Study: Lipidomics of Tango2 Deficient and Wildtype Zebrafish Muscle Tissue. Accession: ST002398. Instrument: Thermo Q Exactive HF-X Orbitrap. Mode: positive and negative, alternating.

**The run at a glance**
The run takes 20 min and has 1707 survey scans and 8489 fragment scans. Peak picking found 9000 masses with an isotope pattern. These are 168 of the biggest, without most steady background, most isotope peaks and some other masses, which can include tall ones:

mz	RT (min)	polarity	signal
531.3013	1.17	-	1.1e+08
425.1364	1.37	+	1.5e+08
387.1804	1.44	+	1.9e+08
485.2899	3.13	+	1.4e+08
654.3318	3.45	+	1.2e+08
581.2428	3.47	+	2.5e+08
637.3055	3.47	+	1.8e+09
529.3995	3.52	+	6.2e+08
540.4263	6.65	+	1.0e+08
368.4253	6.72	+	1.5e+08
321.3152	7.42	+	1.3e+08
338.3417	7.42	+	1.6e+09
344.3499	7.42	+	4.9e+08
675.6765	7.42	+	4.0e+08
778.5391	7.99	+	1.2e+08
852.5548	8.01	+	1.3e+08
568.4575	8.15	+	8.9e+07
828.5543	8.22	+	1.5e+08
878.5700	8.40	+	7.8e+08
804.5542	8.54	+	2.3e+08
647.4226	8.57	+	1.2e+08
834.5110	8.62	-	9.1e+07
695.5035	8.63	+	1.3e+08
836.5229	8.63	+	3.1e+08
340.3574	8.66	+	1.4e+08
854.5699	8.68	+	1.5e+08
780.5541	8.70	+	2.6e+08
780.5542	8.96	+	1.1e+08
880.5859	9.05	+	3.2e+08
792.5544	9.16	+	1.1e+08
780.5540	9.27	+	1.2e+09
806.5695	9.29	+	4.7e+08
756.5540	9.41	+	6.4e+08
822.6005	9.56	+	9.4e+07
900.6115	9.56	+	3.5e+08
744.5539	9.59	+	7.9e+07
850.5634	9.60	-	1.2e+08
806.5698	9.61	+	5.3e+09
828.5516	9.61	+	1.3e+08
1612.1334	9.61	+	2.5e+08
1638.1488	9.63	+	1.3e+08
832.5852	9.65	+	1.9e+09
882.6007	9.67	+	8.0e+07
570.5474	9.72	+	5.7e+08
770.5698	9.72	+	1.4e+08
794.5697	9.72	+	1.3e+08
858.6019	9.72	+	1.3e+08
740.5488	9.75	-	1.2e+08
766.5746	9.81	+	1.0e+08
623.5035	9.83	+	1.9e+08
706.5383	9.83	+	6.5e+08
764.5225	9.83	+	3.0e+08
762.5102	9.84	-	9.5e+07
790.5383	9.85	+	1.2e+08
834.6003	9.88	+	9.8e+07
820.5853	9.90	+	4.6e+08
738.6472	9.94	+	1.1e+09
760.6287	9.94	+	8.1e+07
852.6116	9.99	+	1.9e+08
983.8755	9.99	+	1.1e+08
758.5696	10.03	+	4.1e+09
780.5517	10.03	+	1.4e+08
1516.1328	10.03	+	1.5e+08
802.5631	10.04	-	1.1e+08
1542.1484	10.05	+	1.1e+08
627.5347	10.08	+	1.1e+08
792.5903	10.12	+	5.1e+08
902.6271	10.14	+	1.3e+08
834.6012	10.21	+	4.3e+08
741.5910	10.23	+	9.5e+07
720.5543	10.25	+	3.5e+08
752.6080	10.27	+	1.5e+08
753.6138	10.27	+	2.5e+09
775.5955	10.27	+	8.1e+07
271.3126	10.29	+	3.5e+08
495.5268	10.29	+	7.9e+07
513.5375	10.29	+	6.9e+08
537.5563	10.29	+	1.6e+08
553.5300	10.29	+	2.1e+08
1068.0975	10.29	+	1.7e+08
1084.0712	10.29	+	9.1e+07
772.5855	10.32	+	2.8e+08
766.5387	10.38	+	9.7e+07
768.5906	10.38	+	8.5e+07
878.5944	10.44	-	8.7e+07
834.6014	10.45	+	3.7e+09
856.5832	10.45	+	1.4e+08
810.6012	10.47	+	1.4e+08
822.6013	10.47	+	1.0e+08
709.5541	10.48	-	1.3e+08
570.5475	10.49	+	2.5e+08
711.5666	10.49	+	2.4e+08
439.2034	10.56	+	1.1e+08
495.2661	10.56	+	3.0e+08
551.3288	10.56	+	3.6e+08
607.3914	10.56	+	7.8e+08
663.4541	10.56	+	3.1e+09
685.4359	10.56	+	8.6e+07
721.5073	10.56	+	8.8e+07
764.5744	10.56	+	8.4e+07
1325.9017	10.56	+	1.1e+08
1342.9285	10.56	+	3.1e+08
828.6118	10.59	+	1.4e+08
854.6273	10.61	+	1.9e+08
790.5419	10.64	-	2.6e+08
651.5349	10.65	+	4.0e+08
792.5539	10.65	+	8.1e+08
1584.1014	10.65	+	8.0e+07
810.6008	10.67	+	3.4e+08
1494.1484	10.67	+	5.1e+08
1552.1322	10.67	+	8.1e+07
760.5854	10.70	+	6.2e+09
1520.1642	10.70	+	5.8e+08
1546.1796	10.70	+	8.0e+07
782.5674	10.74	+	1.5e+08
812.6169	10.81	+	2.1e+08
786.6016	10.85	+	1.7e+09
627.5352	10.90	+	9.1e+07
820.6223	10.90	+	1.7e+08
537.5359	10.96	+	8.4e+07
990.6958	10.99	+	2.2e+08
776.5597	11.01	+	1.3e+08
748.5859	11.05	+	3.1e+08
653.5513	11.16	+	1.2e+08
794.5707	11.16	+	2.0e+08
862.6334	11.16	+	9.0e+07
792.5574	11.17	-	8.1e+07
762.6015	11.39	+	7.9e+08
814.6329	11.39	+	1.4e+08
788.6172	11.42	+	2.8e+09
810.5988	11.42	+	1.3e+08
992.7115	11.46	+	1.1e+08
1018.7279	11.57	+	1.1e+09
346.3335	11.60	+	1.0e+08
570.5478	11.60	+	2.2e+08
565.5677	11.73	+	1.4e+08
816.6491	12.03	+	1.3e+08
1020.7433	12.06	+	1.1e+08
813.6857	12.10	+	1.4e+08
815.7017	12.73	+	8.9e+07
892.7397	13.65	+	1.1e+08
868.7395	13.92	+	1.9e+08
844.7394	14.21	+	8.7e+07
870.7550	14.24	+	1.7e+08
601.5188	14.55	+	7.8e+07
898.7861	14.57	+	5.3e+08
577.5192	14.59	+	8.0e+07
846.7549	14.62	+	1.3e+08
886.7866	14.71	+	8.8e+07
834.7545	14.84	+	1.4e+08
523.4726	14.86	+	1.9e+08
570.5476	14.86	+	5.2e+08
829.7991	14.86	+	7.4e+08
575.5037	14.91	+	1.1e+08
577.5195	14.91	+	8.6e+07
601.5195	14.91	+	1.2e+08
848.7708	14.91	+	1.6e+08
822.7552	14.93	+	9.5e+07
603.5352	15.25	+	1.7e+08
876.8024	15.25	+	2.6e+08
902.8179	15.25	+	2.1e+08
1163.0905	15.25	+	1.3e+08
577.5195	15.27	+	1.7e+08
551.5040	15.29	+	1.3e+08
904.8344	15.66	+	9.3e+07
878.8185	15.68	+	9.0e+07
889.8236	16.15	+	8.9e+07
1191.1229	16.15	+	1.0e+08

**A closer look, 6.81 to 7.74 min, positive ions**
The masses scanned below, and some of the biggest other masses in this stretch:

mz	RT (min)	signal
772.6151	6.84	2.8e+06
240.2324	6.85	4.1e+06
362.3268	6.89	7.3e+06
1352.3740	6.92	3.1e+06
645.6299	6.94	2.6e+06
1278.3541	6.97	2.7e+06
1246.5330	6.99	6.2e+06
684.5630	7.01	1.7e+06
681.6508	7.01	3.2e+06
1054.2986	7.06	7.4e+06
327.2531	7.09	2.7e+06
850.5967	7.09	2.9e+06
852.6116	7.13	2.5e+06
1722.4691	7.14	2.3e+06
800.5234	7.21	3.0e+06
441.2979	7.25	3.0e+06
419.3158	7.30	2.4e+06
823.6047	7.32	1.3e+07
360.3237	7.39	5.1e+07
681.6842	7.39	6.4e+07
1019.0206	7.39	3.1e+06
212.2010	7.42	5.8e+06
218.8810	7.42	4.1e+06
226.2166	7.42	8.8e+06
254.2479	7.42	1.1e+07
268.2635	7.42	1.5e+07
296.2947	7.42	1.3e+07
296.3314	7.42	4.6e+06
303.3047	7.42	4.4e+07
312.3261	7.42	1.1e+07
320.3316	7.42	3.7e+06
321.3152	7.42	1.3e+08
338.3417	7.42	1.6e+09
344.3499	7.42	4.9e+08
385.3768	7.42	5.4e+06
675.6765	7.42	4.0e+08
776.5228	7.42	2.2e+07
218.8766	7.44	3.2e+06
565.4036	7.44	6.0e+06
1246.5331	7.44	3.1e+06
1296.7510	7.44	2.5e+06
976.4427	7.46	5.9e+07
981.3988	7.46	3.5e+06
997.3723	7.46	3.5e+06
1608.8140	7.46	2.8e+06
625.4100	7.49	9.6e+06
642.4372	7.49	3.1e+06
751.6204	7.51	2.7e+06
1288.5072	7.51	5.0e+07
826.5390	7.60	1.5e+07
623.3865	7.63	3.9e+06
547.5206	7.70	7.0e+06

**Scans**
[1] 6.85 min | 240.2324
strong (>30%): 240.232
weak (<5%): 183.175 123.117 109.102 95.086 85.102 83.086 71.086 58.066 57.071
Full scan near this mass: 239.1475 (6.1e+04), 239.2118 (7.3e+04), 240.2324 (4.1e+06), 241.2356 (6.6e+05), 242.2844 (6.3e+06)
The ion is C15H30NO+. (p = 1.00).
Peak assignments: 57.071 C4H9+; 58.066 C3H8N+; 71.086 C5H11+; 83.086 C6H11+; 85.102 C6H13+; 95.086 C7H11+; 109.102 C8H13+; 123.117 C9H15+; 183.175 C12H23O+ loss of C3H7N; 240.232 precursor

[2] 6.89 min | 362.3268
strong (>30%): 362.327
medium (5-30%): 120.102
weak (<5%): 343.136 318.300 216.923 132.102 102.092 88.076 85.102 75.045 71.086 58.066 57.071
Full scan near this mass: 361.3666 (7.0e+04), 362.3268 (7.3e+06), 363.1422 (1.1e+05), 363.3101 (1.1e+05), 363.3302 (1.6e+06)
The ion is C20H44NO4+. (p = 1.00).
Peak assignments: 57.071 C4H9+; 58.066 C3H8N+; 71.086 C5H11+; 75.045 C3H7O2+; 85.102 C6H13+; 88.076 C4H10NO+; 102.092 C5H12NO+; 120.102 C5H14NO2+; 132.102 C6H14NO2+; 362.327 precursor

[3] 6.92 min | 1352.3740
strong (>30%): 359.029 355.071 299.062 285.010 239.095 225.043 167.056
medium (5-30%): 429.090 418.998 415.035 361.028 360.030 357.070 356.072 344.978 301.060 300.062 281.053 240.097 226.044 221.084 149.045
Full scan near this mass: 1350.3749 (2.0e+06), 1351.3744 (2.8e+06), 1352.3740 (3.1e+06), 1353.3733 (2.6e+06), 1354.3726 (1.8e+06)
Small ions: 149.045 C5H9O5+. Formula: undetermined. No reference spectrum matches.

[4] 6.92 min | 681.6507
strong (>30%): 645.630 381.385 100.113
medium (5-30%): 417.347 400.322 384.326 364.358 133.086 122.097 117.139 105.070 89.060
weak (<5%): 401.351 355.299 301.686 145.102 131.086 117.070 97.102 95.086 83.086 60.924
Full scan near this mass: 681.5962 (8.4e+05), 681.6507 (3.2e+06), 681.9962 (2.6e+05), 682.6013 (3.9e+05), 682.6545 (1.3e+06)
Ion C42H85N2O4+, likely [M+H]+ of C42H84N2O4; structure open. (p = 0.97).
Peak assignments: 100.113 C6H14N+; 105.070 C8H9+; 117.139 C6H17N2+; 122.097 C8H12N+; 131.086 C10H11+; 364.358 C24H46NO+; 381.385 C24H49N2O+; 645.630 C42H81N2O2+ loss of 2 H2O

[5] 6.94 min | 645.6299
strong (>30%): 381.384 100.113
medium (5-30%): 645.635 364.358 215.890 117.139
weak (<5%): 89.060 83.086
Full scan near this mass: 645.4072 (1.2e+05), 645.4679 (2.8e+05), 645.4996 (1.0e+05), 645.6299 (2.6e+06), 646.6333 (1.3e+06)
Ion C42H81N2O2+, likely [M+H]+ of C42H80N2O2; structure open. (p = 0.98).
Peak assignments: 83.086 C6H11+; 100.113 C6H14N+; 117.139 C6H17N2+; 364.358 C24H46NO+; 381.384 C24H49N2O+; 645.635 precursor
Possible structures for C42H80N2O2 [M+H]+ (probability): 0.58 N-[6-[[(Z)-octadec-9-enoyl]amino]hexyl]octadec-9-enamide, CCCCCCCCC=CCCCCCCCC(=O)NCCCCCCNC(=O)CCCCCCCC=CCCCCCCCC; 0.42 other

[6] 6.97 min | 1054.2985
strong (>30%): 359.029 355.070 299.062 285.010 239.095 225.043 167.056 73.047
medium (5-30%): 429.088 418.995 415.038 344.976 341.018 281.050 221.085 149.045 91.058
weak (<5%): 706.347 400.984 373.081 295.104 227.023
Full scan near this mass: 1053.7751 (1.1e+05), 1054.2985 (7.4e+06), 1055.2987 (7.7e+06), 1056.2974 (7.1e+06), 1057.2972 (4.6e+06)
Likely siloxane background ion. (p = 0.95)

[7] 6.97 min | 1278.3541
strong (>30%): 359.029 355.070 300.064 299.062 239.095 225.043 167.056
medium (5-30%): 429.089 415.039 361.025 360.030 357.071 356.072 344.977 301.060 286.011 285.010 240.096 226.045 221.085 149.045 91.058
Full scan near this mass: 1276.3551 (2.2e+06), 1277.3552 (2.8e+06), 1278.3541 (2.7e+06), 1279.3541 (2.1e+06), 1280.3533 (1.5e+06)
Likely siloxane background ion. (p = 0.95)

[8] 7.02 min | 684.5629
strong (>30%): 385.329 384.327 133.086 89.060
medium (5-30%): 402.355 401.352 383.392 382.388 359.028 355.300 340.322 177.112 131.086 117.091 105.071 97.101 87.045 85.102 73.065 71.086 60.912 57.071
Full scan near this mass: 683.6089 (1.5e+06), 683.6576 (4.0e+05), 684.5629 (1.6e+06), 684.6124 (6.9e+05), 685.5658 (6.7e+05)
Tentatively CCCCCCCCCCCCCCCCCCOCCOCCOCCOCCOCCOCCOCCOCCOCCO or a related isomer (C36H74O10, [M+NH4]+). (p = 0.61). Likely class: Organooxygen compounds.
Peak assignments: 57.071 C4H9+; 71.086 C5H11+; 73.065 C4H9O+; 85.102 C6H13+; 87.045 C4H7O2+; 97.101 C7H13+; 105.071 C8H9+; 117.091 C6H13O2+; 131.086 C10H11+; 340.322 C21H42NO2+; 355.300 C25H39O+

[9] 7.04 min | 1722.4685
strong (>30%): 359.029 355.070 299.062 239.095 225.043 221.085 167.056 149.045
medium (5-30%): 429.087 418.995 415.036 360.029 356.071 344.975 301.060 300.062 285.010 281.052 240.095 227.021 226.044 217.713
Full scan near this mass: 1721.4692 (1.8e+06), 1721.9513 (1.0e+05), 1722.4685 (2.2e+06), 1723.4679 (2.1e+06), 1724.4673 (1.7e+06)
Likely siloxane background ion. (p = 0.95)

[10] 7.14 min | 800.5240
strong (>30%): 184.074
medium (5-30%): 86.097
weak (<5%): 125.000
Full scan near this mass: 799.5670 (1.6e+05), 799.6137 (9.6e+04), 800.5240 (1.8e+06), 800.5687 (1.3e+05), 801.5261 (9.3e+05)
[M+H]+ of PC 38:9, C46H74NO8P (rule-based lipid annotation). Sum composition; the individual chains are not resolved.
Peak assignments: 86.097 C5H12N+; 184.074 C5H15NO4P+

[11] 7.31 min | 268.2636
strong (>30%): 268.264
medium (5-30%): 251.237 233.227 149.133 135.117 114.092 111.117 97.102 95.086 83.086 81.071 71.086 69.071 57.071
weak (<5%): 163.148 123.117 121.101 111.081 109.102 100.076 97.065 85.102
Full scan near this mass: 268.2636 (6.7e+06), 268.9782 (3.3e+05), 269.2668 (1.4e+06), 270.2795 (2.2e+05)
Level 3: related to FA 18:1 amide, with -CH2 (-14.0157 Da). (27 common, 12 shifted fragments) So [M+H]+ of C17H33NO. Likely change: one CH2 fewer (demethylated form or lower homolog).
Peak assignments: 57.071 C4H9+; 69.071 C5H9+; 71.086 C5H11+; 81.071 C6H9+; 83.086 C6H11+; 85.102 C6H13+; 95.086 C7H11+; 97.065 C6H9O+; 97.102 C7H13+; 100.076 C5H10NO+; 109.102 C8H13+; 111.081 C7H11O+; 111.117 C8H15+; 114.092 C6H12NO+; 121.101 C9H13+; 123.117 C9H15+; 135.117 C10H15+; 233.227 C17H29+ loss of H2O + NH3; 251.237 C17H31O+ loss of NH3; 268.264 precursor

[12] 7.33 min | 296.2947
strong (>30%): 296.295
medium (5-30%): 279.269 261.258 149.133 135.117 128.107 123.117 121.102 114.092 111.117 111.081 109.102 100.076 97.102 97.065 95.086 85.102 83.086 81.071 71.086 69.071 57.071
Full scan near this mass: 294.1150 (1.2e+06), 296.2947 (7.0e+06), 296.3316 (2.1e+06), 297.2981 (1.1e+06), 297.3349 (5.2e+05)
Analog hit: FA 22:1 amide | [M+H]+ | delta -42.0470 | -C3H6. 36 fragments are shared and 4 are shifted. Likely C19H37NO, observed as [M+H]+. Suggests C3H6 fewer (shorter chain).
Peak assignments: 57.071 C4H9+; 69.071 C5H9+; 71.086 C5H11+; 81.071 C6H9+; 83.086 C6H11+; 85.102 C6H13+; 95.086 C7H11+; 97.065 C6H9O+; 97.102 C7H13+; 100.076 C5H10NO+; 109.102 C8H13+; 111.081 C7H11O+; 111.117 C8H15+; 114.092 C6H12NO+; 121.102 C9H13+; 123.117 C9H15+; 128.107 C7H14NO+; 135.117 C10H15+; 149.133 C11H17+; 261.258 C19H33+ loss of H2O + NH3; 279.269 C19H35O+ loss of NH3; 296.295 precursor

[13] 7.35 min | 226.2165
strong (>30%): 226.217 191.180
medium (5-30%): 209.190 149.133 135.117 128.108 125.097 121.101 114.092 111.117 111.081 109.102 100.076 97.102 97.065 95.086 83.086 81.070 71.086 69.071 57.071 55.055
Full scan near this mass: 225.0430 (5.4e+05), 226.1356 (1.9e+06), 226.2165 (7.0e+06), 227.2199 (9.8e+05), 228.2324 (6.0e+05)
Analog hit: FA 18:1 amide | [M+H]+ | delta -56.0626 | -C4H8. (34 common, 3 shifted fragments) Likely C14H27NO, observed as [M+H]+. Most simply C4H8 fewer (shorter chain), position undetermined.
Peak assignments: 55.055 C4H7+; 57.071 C4H9+; 69.071 C5H9+; 71.086 C5H11+; 81.070 C6H9+; 83.086 C6H11+; 95.086 C7H11+; 97.065 C6H9O+; 97.102 C7H13+; 100.076 C5H10NO+; 109.102 C8H13+; 111.081 C7H11O+; 111.117 C8H15+; 114.092 C6H12NO+; 121.101 C9H13+; 125.097 C8H13O+; 128.108 C7H14NO+ loss of C7H14; 149.133 C11H17+; 191.180 C14H23+ loss of H2O + NH3; 209.190 C14H25O+ loss of NH3; 226.217 precursor

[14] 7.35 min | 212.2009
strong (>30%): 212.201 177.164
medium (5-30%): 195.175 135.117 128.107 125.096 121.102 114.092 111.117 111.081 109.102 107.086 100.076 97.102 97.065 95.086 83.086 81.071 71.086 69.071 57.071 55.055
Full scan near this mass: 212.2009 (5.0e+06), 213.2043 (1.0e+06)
The ion is C13H26NO+. (p = 1.00).
Peak assignments: 55.055 C4H7+; 57.071 C4H9+; 69.071 C5H9+; 71.086 C5H11+; 81.071 C6H9+; 83.086 C6H11+; 95.086 C7H11+; 97.065 C6H9O+; 97.102 C7H13+; 100.076 C5H10NO+; 107.086 C8H11+; 109.102 C8H13+; 111.081 C7H11O+; 111.117 C8H15+; 114.092 C6H12NO+ loss of C7H14; 125.096 C8H13O+ loss of C5H13N; 128.107 C7H14NO+ loss of C6H12; 135.117 C10H15+; 177.164 C13H21+ loss of H2O + NH3; 195.175 C13H23O+ loss of NH3; 212.201 precursor

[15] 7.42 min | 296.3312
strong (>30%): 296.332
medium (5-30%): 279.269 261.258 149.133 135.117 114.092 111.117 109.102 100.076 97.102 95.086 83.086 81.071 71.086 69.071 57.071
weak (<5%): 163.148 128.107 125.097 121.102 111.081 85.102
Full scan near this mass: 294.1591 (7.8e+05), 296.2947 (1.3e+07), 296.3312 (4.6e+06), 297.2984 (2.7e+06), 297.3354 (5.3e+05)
The ion is C20H42N+. (p = 0.99).
Peak assignments: 57.071 C4H9+; 69.071 C5H9+; 71.086 C5H11+; 81.071 C6H9+; 83.086 C6H11+; 85.102 C6H13+; 95.086 C7H11+; 97.102 C7H13+; 109.102 C8H13+; 111.117 C8H15+; 296.332 precursor

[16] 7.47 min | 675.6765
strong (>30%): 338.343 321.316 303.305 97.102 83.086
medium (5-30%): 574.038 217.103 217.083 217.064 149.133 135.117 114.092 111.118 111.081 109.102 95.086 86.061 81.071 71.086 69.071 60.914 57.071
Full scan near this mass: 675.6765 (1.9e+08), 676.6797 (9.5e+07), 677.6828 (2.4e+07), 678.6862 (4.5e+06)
The ion is C44H87N2O2+. (p = 0.99).
Peak assignments: 57.071 C4H9+; 69.071 C5H9+; 71.086 C5H11+; 81.071 C6H9+; 83.086 C6H11+; 86.061 C4H8NO+; 95.086 C7H11+; 97.102 C7H13+; 109.102 C8H13+; 111.081 C7H11O+; 111.118 C8H15+; 114.092 C6H12NO+; 135.117 C10H15+; 149.133 C11H17+; 321.316 C22H41O+; 338.343 C22H44NO+

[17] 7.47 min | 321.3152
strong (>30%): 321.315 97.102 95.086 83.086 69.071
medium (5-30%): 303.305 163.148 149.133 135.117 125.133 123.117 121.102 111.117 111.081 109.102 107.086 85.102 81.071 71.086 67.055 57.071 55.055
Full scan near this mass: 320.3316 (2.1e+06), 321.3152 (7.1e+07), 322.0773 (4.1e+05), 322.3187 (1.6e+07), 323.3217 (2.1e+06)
Elutes with scan 16, whose fragments include this mass, so it may be a piece formed before the scan. Going by this scan only: The ion is C22H41O+. May be an in-source fragment. (p = 1.00).
Peak assignments: 55.055 C4H7+; 57.071 C4H9+; 67.055 C5H7+; 69.071 C5H9+; 71.086 C5H11+; 81.071 C6H9+; 83.086 C6H11+; 85.102 C6H13+; 95.086 C7H11+; 97.102 C7H13+; 107.086 C8H11+; 109.102 C8H13+; 111.081 C7H11O+; 111.117 C8H15+; 121.102 C9H13+; 123.117 C9H15+; 125.133 C9H17+; 135.117 C10H15+; 149.133 C11H17+; 163.148 C12H19+; 303.305 C22H39+ loss of H2O; 321.315 precursor

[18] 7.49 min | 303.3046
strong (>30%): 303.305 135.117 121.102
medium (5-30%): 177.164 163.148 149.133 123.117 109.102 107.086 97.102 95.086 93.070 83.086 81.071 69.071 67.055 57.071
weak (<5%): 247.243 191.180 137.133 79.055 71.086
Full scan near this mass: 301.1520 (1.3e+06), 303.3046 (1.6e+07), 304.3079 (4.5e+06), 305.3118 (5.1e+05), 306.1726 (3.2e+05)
The ion is C22H39+. (p = 1.00).
Peak assignments: 57.071 C4H9+; 67.055 C5H7+; 69.071 C5H9+; 71.086 C5H11+; 79.055 C6H7+; 81.071 C6H9+; 83.086 C6H11+; 93.070 C7H9+; 95.086 C7H11+; 97.102 C7H13+; 107.086 C8H11+; 109.102 C8H13+; 121.102 C9H13+; 123.117 C9H15+; 135.117 C10H15+; 137.133 C10H17+; 149.133 C11H17+; 163.148 C12H19+; 177.164 C13H21+; 191.180 C14H23+; 247.243 C18H31+ loss of C4H8; 303.305 precursor

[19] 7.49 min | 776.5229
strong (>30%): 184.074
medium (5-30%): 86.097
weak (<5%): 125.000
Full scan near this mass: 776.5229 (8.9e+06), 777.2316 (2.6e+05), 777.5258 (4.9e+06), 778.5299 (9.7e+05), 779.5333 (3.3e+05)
Ion C44H75NO8P+, likely [M+H]+ of C44H74NO8P; structure open. (p = 0.98). Likely class: Glycerophospholipids.
Peak assignments: 86.097 C5H12N+; 184.074 C5H15NO4P+

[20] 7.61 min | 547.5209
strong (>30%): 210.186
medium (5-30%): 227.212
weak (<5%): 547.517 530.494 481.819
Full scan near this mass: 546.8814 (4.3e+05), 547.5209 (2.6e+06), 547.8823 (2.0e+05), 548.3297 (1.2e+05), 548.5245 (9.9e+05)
Formula only (level 4): ion C35H67N2O2+; adduct uncertain.
Peak assignments: 210.186 C13H24NO+; 227.212 C13H27N2O+; 530.494 C35H64NO2+ loss of NH3; 547.517 precursor

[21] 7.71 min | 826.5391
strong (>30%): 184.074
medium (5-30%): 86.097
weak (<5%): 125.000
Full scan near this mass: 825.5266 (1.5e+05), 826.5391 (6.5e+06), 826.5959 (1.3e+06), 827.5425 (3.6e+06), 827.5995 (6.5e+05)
Lipid PC 40:10 (C48H76NO8P, [M+H]+); chains and positions are not fixed. (p = 0.99).
Peak assignments: 86.097 C5H12N+; 184.074 C5H15NO4P+

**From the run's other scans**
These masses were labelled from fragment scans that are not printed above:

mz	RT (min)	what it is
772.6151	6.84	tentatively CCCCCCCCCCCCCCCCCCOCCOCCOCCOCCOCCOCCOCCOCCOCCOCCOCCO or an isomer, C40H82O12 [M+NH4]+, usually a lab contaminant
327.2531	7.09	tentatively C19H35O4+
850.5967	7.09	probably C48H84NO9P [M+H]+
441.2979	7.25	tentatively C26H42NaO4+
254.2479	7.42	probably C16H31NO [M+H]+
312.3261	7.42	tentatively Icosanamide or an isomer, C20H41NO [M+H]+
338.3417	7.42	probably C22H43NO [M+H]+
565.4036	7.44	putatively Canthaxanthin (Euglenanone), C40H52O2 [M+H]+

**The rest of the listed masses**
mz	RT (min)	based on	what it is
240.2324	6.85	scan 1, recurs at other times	C15H30NO+ (perhaps background, or a peak's tail)
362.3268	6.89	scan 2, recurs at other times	C20H44NO4+ (perhaps background, or a peak's tail)
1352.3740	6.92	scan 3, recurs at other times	unknown (perhaps background, or a peak's tail)
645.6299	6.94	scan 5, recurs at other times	probably C42H80N2O2 [M+H]+ (perhaps background, or a peak's tail)
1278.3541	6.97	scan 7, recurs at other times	probably a siloxane background ion (perhaps background, or a peak's tail)
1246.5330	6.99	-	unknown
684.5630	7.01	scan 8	tentatively CCCCCCCCCCCCCCCCCCOCCOCCOCCOCCOCCOCCOCCOCCOCCO or an isomer, C36H74O10 [M+NH4]+, usually a lab contaminant
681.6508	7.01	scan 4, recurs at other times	probably C42H84N2O4 [M+H]+ (perhaps background, or a peak's tail)
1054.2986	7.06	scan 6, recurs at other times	probably a siloxane background ion (perhaps background, or a peak's tail)
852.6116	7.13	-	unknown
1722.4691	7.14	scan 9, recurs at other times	probably a siloxane background ion (perhaps background, or a peak's tail)
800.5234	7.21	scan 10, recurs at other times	PC 38:9, C46H74NO8P [M+H]+ (perhaps background, or a peak's tail)
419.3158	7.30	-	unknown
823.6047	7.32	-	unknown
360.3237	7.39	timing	probably [M+Na]+ of the molecule that gives 338.3417 (C22H43NO)
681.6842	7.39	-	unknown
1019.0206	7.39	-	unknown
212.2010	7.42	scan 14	C13H26NO+
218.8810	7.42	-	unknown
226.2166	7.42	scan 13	probably C14H27NO [M+H]+
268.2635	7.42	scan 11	probably C17H33NO [M+H]+
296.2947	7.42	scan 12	probably C19H37NO [M+H]+
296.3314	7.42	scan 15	C20H42N+
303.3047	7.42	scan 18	C22H39+
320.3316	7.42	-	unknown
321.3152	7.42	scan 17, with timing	probably [M+H-NH3]+ of the molecule that gives 338.3417 (C22H43NO)
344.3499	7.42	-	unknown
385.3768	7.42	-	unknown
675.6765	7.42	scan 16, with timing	probably [2M+H]+ of the molecule that gives 338.3417 (C22H43NO)
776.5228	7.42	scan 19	probably C44H74NO8P [M+H]+
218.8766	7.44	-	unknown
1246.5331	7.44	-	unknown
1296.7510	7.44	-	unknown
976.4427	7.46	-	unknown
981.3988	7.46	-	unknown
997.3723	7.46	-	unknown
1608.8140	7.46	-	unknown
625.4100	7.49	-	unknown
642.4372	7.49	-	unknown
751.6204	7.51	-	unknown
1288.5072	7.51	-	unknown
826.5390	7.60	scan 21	PC 40:10, C48H76NO8P [M+H]+
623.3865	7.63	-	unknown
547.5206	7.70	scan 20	C35H67N2O2+

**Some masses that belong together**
- At 7.42 min, 4 masses probably come from one molecule, C22H43NO: 338.3417 [M+H]+, 360.3237 [M+Na]+, 675.6765 [2M+H]+ and 321.3152 [M+H-NH3]+.